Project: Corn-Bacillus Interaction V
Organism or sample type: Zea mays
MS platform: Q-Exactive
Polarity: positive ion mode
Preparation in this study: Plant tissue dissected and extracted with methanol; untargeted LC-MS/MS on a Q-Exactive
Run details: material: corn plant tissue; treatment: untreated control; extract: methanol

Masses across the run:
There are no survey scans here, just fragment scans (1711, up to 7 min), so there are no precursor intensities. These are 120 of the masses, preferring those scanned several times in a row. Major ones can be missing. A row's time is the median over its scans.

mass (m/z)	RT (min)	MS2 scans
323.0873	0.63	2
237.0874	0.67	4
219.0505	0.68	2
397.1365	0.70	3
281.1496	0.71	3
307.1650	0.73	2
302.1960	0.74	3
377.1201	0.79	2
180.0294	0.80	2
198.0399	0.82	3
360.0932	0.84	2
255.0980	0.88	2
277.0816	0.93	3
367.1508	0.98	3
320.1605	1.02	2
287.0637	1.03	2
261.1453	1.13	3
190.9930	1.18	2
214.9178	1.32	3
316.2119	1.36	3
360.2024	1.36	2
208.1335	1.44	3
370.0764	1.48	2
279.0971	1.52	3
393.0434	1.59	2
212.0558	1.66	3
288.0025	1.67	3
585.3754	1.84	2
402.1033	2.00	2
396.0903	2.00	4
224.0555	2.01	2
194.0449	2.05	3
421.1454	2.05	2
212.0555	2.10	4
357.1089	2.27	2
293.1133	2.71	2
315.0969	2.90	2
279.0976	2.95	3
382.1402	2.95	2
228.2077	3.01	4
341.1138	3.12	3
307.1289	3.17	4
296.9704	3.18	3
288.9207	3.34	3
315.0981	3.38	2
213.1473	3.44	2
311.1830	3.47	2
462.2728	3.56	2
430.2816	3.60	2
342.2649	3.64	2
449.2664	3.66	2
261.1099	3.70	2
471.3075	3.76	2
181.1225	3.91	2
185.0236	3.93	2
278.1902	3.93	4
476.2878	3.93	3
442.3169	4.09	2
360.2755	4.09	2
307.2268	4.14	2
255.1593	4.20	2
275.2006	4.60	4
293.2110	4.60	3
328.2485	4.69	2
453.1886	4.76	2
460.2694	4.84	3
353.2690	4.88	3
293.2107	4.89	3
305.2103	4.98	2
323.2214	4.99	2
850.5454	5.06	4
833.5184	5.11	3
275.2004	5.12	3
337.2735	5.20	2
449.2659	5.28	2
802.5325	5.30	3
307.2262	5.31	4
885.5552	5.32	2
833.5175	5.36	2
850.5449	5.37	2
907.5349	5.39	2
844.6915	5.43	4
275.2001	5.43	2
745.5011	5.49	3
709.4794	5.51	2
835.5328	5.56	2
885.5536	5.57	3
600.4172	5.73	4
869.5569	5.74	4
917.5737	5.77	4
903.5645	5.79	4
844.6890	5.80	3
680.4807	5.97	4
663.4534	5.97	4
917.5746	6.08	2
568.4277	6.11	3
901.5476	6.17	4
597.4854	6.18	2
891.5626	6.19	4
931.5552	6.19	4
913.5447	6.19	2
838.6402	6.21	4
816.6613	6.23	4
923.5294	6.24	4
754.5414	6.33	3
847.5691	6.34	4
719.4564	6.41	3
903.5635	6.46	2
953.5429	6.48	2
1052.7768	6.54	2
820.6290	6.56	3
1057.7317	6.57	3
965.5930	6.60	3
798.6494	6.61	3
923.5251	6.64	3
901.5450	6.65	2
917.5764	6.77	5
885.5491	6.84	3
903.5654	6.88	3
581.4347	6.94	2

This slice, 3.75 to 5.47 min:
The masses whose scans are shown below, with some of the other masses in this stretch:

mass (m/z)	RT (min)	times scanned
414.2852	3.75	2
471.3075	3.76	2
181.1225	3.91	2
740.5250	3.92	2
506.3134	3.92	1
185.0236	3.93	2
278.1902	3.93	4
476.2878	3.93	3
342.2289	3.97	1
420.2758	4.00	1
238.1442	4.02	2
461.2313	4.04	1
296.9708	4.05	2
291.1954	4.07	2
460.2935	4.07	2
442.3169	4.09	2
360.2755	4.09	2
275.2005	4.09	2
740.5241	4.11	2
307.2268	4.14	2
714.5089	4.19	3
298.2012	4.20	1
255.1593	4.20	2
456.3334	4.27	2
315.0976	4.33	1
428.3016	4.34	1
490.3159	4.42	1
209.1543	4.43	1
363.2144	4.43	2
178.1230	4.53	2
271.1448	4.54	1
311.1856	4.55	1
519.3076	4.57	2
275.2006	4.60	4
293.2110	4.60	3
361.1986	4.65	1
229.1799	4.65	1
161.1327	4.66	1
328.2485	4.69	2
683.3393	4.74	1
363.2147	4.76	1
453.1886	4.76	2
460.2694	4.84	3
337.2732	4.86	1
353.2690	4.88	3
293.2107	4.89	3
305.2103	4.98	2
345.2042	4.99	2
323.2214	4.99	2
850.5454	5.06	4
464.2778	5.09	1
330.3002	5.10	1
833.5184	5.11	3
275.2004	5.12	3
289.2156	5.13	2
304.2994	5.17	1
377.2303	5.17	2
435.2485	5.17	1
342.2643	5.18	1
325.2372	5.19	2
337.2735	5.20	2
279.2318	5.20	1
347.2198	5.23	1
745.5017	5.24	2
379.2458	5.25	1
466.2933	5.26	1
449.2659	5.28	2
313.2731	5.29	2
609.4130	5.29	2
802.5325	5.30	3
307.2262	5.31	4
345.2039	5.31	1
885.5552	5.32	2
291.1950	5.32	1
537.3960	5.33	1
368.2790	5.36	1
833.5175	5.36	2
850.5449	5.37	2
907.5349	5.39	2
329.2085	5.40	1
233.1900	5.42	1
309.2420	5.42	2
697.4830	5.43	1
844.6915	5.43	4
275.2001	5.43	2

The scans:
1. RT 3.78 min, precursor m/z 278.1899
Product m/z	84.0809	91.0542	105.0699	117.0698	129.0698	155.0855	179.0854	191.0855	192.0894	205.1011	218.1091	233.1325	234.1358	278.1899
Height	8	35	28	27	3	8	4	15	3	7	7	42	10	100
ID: [M+H]+, C20H23N, CN(C)CCC=C1c2ccccc2CCc2ccccc21, Amitriptyline [level 2].
Assigned peaks: 84.0809 C5H10N+; 91.0542 C7H7+ benzyl/tropylium; 105.0699 C8H9+; 117.0698 C9H9+; 129.0698 C10H9+; 155.0855 C12H11+; 179.0854 C14H11+; 191.0855 C15H11+; 205.1011 C16H13+ (*C=C1c2ccccc2CCc2ccccc21); 218.1091 C17H14+•; 233.1325 C18H17+; 278.1899 C20H24N+ (precursor)

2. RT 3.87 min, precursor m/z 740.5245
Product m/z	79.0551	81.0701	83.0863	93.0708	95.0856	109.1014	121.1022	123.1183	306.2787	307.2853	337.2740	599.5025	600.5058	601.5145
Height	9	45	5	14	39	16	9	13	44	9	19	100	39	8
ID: phosphatidylethanolamine; PE 36:4; C41H74NO8P; [M+H]+.
Assigned peaks: 79.0551 C6H7+; 81.0701 C6H9+; 83.0863 C6H11+; 93.0708 C7H9+; 95.0856 C7H11+; 109.1014 C8H13+; 121.1022 C9H13+; 306.2787 C20H36NO+; 337.2740 C21H37O3+; 599.5025 C39H67O4+

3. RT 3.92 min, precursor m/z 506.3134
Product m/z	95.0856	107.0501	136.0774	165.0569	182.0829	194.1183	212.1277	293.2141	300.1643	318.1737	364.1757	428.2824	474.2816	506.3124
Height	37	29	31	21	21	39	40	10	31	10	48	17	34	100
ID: By mass alone: 107.0501 C7H7O+, 95.0856 C7H11+. No confident formula. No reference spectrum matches.

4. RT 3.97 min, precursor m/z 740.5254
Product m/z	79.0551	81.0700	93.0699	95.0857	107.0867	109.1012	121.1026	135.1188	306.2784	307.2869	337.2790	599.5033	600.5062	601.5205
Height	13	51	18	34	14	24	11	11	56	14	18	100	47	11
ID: PE 36:4, C41H74NO8P, [M+H]+; phosphatidylethanolamine by its class-specific fragments. Only the total of carbons and double bonds is known.
Assigned peaks: 79.0551 C6H7+; 81.0700 C6H9+; 93.0699 C7H9+; 95.0857 C7H11+; 107.0867 C8H11+; 109.1012 C8H13+; 306.2784 C20H36NO+; 337.2790 C24H35N+•; 599.5033 C39H67O4+; 601.5205 C39H69O4+

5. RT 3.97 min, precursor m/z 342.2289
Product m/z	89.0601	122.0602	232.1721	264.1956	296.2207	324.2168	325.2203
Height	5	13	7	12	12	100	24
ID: Level 4: C18H31NO5 | [M+H]+.
Assigned peaks: 122.0602 C7H8NO+; 264.1956 C16H26NO2+; 296.2207 C17H30NO3+; 324.2168 C18H30NO4+

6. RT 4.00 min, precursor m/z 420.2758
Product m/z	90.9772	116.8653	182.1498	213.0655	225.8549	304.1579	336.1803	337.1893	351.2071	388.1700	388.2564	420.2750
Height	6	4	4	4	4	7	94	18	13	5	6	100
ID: No confident formula. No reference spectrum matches.

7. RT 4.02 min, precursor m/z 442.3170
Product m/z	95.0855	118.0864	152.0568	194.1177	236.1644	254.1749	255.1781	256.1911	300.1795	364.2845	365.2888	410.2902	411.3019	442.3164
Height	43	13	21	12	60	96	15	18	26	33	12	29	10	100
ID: Composition C24H44NO6+; not identified further. Estimated probability 0.94.
Assigned peaks: 95.0855 C7H11+; 118.0864 C5H12NO2+; 194.1177 C11H16NO2+; 236.1644 C14H22NO2+; 254.1749 C14H24NO3+; 256.1911 C14H26NO3+; 300.1795 C15H26NO5+; 364.2845 C22H38NO3+; 410.2902 C23H40NO5+; 442.3164 C24H44NO6+ (precursor)

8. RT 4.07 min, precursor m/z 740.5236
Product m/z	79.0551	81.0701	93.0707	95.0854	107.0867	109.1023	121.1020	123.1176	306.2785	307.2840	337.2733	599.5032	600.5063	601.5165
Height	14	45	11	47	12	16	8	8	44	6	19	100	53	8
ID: phosphatidylethanolamine; PE 36:4; C41H74NO8P; [M+H]+. Only the total of carbons and double bonds is known.
Assigned peaks: 79.0551 C6H7+; 81.0701 C6H9+; 93.0707 C7H9+; 95.0854 C7H11+; 107.0867 C8H11+; 109.1023 C8H13+; 121.1020 C9H13+; 123.1176 C9H15+; 306.2785 C20H36NO+; 337.2733 C21H37O3+; 599.5032 C39H67O4+; 601.5165 C39H69O4+

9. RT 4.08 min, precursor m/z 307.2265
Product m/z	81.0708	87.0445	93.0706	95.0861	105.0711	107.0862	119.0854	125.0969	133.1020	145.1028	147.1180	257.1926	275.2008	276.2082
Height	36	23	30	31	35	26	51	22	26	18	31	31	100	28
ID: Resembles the [M+H-2H2O]+ spectrum of FA 18:2;O3 (m/z 293.2111); the precursor differs by +CH2. 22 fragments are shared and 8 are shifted. Ion formula C19H31O3+. The link is tentative.
Assigned peaks: 81.0708 C6H9+; 93.0706 C7H9+; 95.0861 C7H11+; 105.0711 C8H9+; 107.0862 C8H11+; 119.0854 C9H11+; 125.0969 C8H13O+; 133.1020 C10H13+; 147.1180 C11H15+; 275.2008 C18H27O2+

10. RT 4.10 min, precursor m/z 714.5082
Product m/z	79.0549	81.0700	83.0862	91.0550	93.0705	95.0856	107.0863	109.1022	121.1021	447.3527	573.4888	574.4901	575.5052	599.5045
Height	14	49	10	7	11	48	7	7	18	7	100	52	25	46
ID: Fragments are those of a phosphatidylethanolamine. Mass fits PE 34:3, C39H72NO8P, as [M+H]+. Only the total of carbons and double bonds is known.
Assigned peaks: 79.0549 C6H7+; 81.0700 C6H9+; 83.0862 C6H11+; 91.0550 C7H7+; 93.0705 C7H9+; 95.0856 C7H11+; 107.0863 C8H11+; 109.1022 C8H13+; 121.1021 C9H13+; 573.4888 C37H65O4+; 575.5052 C37H67O4+

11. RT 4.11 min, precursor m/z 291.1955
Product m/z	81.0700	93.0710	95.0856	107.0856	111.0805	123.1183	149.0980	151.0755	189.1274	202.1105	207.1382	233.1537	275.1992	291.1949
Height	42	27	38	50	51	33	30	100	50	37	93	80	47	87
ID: Composition C18H27O3+; not identified further. Estimated probability 0.99.
Assigned peaks: 81.0700 C6H9+; 93.0710 C7H9+; 95.0856 C7H11+; 107.0856 C8H11+; 111.0805 C7H11O+; 151.0755 C9H11O2+; 189.1274 C13H17O+; 207.1382 C13H19O2+; 233.1537 C15H21O2+; 291.1949 C18H27O3+ (precursor)

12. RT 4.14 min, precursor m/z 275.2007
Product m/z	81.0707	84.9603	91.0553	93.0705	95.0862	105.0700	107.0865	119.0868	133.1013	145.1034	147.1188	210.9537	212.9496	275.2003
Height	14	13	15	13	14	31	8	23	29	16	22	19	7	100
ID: Composition C18H27O2+; not identified further. Estimated probability 1.00. Likely class: Fatty Acyls.
Assigned peaks: 81.0707 C6H9+; 91.0553 C7H7+; 93.0705 C7H9+; 95.0862 C7H11+; 105.0700 C8H9+; 107.0865 C8H11+; 119.0868 C9H11+; 133.1013 C10H13+; 275.2003 C18H27O2+ (precursor)

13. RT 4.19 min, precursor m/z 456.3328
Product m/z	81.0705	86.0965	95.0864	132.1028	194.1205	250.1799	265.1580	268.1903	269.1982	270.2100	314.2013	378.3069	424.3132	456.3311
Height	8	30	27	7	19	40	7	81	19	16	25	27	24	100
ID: Composition C25H46NO6+; not identified further. Estimated probability 0.96.
Assigned peaks: 81.0705 C6H9+; 86.0965 C5H12N+; 95.0864 C7H11+; 132.1028 C6H14NO2+; 250.1799 C15H24NO2+; 268.1903 C15H26NO3+; 456.3311 C25H46NO6+ (precursor)

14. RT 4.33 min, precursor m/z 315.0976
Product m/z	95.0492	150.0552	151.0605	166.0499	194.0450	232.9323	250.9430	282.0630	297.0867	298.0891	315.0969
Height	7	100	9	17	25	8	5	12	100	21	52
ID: Level 4: C16H14N2O5 | [M+H]+.
Assigned peaks: 95.0492 C6H7O+; 150.0552 C8H8NO2+; 166.0499 C8H8NO3+; 194.0450 C9H8NO4+; 282.0630 C15H10N2O4+•; 297.0867 C16H13N2O4+; 315.0969 C16H15N2O5+ (precursor)

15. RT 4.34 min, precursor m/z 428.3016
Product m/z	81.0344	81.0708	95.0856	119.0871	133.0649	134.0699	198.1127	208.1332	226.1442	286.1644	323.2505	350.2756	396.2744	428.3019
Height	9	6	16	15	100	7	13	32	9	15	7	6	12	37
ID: Losses from the precursor: CH4O to 396.2744. By mass alone: 95.0856 C7H11+, 81.0708 C6H9+, 81.0344 C5H5O+. No confident formula. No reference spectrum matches.

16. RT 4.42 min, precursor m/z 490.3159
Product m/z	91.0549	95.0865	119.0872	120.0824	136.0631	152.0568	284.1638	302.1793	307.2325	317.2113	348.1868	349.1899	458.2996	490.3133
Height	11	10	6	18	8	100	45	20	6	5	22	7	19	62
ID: By mass alone: 95.0865 C7H11+, 91.0549 C7H7+. No confident formula. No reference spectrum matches.

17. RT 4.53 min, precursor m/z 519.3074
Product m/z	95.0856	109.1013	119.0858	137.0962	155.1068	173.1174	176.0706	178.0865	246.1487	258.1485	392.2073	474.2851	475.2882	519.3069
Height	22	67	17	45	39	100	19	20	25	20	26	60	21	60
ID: Losses from the precursor: CH3NO to 474.2851. By mass alone: 119.0858 C9H11+, 109.1013 C8H13+, 95.0856 C7H11+. Ranked ion formulas (unconfirmed): C28H43N2O7+, score 0.27. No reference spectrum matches.

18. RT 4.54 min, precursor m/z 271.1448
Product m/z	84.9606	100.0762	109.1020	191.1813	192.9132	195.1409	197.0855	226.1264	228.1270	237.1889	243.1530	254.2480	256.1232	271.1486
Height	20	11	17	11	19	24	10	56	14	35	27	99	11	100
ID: By mass alone: 109.1020 C8H13+. No confident formula. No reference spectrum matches.

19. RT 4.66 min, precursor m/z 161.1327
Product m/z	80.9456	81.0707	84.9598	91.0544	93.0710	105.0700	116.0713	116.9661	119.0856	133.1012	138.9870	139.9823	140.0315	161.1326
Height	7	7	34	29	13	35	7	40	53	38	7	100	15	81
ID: Composition C12H17+; not identified further. May be an in-source fragment.

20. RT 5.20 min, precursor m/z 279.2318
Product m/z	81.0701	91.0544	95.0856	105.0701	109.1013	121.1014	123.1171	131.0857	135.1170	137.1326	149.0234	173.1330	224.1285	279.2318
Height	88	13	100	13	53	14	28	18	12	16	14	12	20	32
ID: Probably FA 18:3, C18H30O2, as [M+H]+. Estimated probability 0.82.
Assigned peaks: 81.0701 C6H9+; 91.0544 C7H7+; 95.0856 C7H11+; 105.0701 C8H9+; 109.1013 C8H13+; 121.1014 C9H13+; 123.1171 C9H15+; 131.0857 C10H11+; 135.1170 C10H15+; 137.1326 C10H17+; 279.2318 C18H31O2+ (precursor)

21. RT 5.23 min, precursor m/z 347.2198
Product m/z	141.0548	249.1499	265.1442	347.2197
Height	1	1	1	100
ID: Best ion formula, uncertain: C19H32NaO4+. A better scan would help confirm this. Estimated probability 0.79.
Assigned peaks: 141.0548 C7H9O3+; 249.1499 C15H21O3+; 347.2197 C19H32NaO4+ (precursor)

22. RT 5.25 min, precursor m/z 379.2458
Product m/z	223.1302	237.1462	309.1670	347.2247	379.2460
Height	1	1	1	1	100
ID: Likely formula C20H36O5 ([M+Na]+, ion C20H36NaO5+). A better scan would help confirm this. Estimated probability 0.72.
Assigned peaks: 223.1302 C11H20NaO3+; 237.1462 C12H22NaO3+; 309.1670 C15H26NaO5+; 379.2460 C20H36NaO5+ (precursor)

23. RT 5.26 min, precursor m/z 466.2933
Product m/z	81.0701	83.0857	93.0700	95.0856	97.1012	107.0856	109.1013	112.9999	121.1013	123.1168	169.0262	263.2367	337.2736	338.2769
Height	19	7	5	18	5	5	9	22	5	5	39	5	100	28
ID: Tentatively CCCCCC=CCC=CCCCCCCCC(=O)OCC(O)COP(=O)(O)OC or a related isomer (C22H41O7P, [M+NH4]+). Estimated probability 0.52. Likely class: Glycerophospholipids.
Assigned peaks: 81.0701 C6H9+; 83.0857 C6H11+; 93.0700 C7H9+; 95.0856 C7H11+; 97.1012 C7H13+; 107.0856 C8H11+; 109.1013 C8H13+; 112.9999 CH6O4P+; 121.1013 C9H13+; 123.1168 C9H15+; 169.0262 C4H10O5P+; 263.2367 C18H31O+; 337.2736 C21H37O3+

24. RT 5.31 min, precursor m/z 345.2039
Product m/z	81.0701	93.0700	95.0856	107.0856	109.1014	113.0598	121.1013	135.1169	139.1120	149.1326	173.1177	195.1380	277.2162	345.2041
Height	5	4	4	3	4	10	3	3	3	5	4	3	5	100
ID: Best ion formula, uncertain: C19H30NaO4+. Estimated probability 0.63.
Assigned peaks: 81.0701 C6H9+; 93.0700 C7H9+; 95.0856 C7H11+; 107.0856 C8H11+; 109.1014 C8H13+; 113.0598 C6H9O2+; 121.1013 C9H13+; 135.1169 C10H15+; 139.1120 C9H15O+; 149.1326 C11H17+; 173.1177 C9H17O3+; 195.1380 C12H19O2+; 277.2162 C18H29O2+; 345.2041 C19H30NaO4+ (precursor)

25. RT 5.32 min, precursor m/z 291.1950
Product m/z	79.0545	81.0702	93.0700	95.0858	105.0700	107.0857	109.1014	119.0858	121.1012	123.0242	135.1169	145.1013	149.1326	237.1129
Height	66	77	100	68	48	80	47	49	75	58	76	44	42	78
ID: By mass alone: 149.1326 C11H17+, 145.1013 C11H13+, 135.1169 C10H15+, 121.1012 C9H13+, 119.0858 C9H11+, 109.1014 C8H13+, 107.0857 C8H11+, 105.0700 C8H9+, 95.0858 C7H11+, 93.0700 C7H9+, 81.0702 C6H9+, 79.0545 C6H7+. No confident formula. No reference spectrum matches.

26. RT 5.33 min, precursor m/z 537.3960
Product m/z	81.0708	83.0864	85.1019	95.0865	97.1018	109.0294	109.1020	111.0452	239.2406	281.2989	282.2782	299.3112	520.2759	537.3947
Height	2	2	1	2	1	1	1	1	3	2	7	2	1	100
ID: Best ion formula, uncertain: C35H53O4+. A better scan would help confirm this.

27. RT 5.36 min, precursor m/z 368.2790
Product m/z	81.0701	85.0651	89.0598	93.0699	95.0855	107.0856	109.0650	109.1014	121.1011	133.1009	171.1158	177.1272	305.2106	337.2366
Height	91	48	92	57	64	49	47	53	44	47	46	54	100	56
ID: Best ion formula, uncertain: C21H38NO4+. Estimated probability 0.83.
Assigned peaks: 81.0701 C6H9+; 85.0651 C5H9O+; 93.0699 C7H9+; 95.0855 C7H11+; 107.0856 C8H11+; 109.0650 C7H9O+; 109.1014 C8H13+; 121.1011 C9H13+; 133.1009 C10H13+; 171.1158 C13H15+; 177.1272 C12H17O+; 305.2106 C19H29O3+; 337.2366 C20H33O4+

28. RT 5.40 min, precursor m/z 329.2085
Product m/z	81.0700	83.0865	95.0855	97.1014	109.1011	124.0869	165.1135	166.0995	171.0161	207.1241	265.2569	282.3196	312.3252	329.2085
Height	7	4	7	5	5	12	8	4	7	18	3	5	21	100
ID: Best ion formula, uncertain: C21H29O3+. A better scan would help confirm this.

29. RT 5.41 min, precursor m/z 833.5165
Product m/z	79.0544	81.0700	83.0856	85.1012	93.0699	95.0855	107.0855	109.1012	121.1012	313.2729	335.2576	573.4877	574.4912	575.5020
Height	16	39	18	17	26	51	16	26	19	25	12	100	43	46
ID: Best ion formula, uncertain: C43H78O13P+. Estimated probability 0.65.
Assigned peaks: 79.0544 C6H7+; 81.0700 C6H9+; 83.0856 C6H11+; 85.1012 C6H13+; 93.0699 C7H9+; 95.0855 C7H11+; 107.0855 C8H11+; 109.1012 C8H13+; 121.1012 C9H13+; 313.2729 C19H37O3+; 335.2576 C21H35O3+; 573.4877 C37H65O4+; 575.5020 C37H67O4+

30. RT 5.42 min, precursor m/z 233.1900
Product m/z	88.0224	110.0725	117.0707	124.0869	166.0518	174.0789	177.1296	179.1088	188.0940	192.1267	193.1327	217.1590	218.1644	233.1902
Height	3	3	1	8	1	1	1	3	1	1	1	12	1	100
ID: Best ion formula, uncertain: C16H25O+.

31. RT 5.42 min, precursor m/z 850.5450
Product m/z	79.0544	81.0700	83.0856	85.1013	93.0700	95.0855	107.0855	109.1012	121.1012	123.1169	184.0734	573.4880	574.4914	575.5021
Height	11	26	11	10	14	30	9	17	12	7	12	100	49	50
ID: Fragments are those of a phosphatidylinositol. Mass fits PI 34:3, C43H77O13P, as [M+NH4]+.
Assigned peaks: 79.0544 C6H7+; 81.0700 C6H9+; 83.0856 C6H11+; 85.1013 C6H13+; 93.0700 C7H9+; 95.0855 C7H11+; 107.0855 C8H11+; 109.1012 C8H13+; 121.1012 C9H13+; 123.1169 C9H15+; 573.4880 C37H65O4+; 575.5021 C37H67O4+

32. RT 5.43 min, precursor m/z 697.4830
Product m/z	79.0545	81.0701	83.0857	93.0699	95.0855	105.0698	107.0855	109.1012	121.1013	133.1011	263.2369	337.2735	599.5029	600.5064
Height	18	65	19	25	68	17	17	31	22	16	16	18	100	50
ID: A weak lead: PA 36:4, C39H69O8P, [M+H]+. Estimated probability 0.57.
Assigned peaks: 79.0545 C6H7+; 81.0701 C6H9+; 83.0857 C6H11+; 93.0699 C7H9+; 95.0855 C7H11+; 105.0698 C8H9+; 107.0855 C8H11+; 109.1012 C8H13+; 121.1013 C9H13+; 133.1011 C10H13+; 263.2369 C18H31O+; 337.2735 C21H37O3+; 599.5029 C39H67O4+

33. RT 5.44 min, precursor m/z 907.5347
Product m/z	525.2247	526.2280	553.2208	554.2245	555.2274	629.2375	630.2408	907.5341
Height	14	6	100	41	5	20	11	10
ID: Best ion formula, uncertain: C55H72N4NaO6+. Estimated probability 0.51.
Assigned peaks: 630.2408 C35H35N4NaO6+•; 907.5341 C55H72N4NaO6+ (precursor)
Possible structures for C55H72N4O6 [M+Na]+ (probability): Pheophytin-b, C=Cc1c(C)c2cc3nc(c4c5[nH]c(cc6nc(cc1[nH]2)C(C=O)=C6CC)c(C)c5C(=O)C4C(=O)OC)C(CCC(=O)OCC=C(C)CCCC(C)CCCC(C)CCCC(C)C)C3C: 0.13; not listed: 0.87

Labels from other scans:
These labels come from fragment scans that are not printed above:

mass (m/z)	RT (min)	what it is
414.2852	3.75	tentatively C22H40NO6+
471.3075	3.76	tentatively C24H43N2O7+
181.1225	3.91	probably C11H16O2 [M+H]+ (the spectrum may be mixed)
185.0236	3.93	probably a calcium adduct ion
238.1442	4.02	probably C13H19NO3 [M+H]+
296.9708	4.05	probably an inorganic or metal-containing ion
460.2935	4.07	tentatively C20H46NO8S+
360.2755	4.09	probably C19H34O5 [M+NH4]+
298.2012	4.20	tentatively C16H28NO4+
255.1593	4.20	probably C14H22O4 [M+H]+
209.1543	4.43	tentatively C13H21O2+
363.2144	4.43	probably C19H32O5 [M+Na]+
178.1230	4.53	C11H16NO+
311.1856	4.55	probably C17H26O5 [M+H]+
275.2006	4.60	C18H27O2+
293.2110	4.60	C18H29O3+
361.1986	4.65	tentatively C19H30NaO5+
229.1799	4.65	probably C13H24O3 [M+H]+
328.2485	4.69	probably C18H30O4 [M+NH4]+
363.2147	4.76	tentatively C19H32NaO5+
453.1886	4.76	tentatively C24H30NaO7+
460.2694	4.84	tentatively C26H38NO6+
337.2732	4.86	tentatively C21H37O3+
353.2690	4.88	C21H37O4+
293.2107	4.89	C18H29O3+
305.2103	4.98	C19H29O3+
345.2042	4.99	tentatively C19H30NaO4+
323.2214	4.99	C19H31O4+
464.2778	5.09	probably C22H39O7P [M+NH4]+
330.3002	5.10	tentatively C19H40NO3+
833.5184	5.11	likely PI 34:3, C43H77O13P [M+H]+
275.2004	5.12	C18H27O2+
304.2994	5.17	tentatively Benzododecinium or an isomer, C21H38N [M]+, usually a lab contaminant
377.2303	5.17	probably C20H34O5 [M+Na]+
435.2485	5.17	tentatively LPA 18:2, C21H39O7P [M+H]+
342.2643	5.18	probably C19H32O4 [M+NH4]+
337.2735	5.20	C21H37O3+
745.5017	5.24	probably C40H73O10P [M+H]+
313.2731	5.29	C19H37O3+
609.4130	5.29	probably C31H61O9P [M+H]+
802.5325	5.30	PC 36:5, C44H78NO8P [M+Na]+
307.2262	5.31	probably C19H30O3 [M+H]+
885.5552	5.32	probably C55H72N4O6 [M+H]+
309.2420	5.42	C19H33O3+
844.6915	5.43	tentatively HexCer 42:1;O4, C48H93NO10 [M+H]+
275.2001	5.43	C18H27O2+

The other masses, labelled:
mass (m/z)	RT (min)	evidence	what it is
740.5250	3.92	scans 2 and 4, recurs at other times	PE 36:4, C41H74NO8P [M+H]+ (perhaps background, or a peak's tail)
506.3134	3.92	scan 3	no label
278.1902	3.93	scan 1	putatively Amitriptyline, C20H23N [M+H]+
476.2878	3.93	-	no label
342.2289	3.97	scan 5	probably C18H31NO5 [M+H]+
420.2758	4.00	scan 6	no label
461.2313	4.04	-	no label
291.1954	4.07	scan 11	C18H27O3+
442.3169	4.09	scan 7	C24H44NO6+
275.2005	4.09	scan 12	C18H27O2+
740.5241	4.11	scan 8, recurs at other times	PE 36:4, C41H74NO8P [M+H]+ (perhaps background, or a peak's tail)
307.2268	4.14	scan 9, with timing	probably [M+H-2H2O]+ of the molecule that gives 360.2755 (C19H34O5)
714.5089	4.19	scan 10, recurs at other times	PE 34:3, C39H72NO8P [M+H]+ (perhaps background, or a peak's tail)
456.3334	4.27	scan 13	C25H46NO6+
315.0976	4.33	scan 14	probably C16H14N2O5 [M+H]+
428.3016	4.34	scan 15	no label
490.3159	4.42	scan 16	no label
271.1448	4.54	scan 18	no label
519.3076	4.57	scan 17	no label
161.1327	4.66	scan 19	probably C12H17+
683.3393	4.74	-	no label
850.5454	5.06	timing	probably [M+NH4]+ of the molecule that gives 833.5184 (likely PI 34:3)
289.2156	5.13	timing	probably [M+H-2H2O]+ of the molecule that gives 342.2643 (C19H32O4)
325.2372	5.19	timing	probably [M+H]+ of the molecule that gives 342.2643 (C19H32O4)
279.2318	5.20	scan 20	likely FA 18:3, C18H30O2 [M+H]+
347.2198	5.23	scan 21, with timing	probably [M+Na]+ of the molecule that gives 342.2643 (C19H32O4)
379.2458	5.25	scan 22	probably C20H36O5 [M+Na]+
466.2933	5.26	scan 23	tentatively CCCCCC=CCC=CCCCCCCCC(=O)OCC(O)COP(=O)(O)OC or an isomer, C22H41O7P [M+NH4]+
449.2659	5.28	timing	probably [M+H]+ of the molecule that gives 466.2933 (tentatively CCCCCC=CCC=CCCCCCCCC(=O)OCC(O)COP(=O)(O)OC or an isomer)
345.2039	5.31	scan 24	tentatively C19H30NaO4+
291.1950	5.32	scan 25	no label
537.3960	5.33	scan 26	tentatively C35H53O4+
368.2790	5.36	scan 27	tentatively C21H38NO4+
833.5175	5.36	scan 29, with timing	probably [M+H]+ of the molecule that gives 850.5449 (PI 34:3)
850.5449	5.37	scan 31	PI 34:3, C43H77O13P [M+NH4]+
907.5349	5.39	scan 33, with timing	probably [M+Na]+ of the molecule that gives 885.5552 (C55H72N4O6)
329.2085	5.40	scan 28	tentatively C21H29O3+
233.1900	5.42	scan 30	tentatively C16H25O+
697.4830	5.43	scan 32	tentatively PA 36:4, C39H69O8P [M+H]+

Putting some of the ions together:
- At 4.09 min, 2 masses probably come from one molecule, C19H34O5: 360.2755 [M+NH4]+ and 307.2268 [M+H-2H2O]+.
- At 5.11 min, 2 masses probably come from one molecule, likely PI 34:3 (C43H77O13P): 833.5184 [M+H]+ and 850.5454 [M+NH4]+.
- At 5.18 min, 4 masses probably come from one molecule, C19H32O4: 342.2643 [M+NH4]+, 325.2372 [M+H]+, 347.2198 [M+Na]+ and 289.2156 [M+H-2H2O]+.
- At 5.26 min, 2 masses probably come from one molecule, tentatively CCCCCC=CCC=CCCCCCCCC(=O)OCC(O)COP(=O)(O)OC or an isomer (C22H41O7P): 466.2933 [M+NH4]+ and 449.2659 [M+H]+.
- At 5.32 min, 2 masses probably come from one molecule, C55H72N4O6: 885.5552 [M+H]+ and 907.5349 [M+Na]+.
- At 5.37 min, 2 masses probably come from one molecule, PI 34:3 (C43H77O13P): 850.5449 [M+NH4]+ and 833.5175 [M+H]+.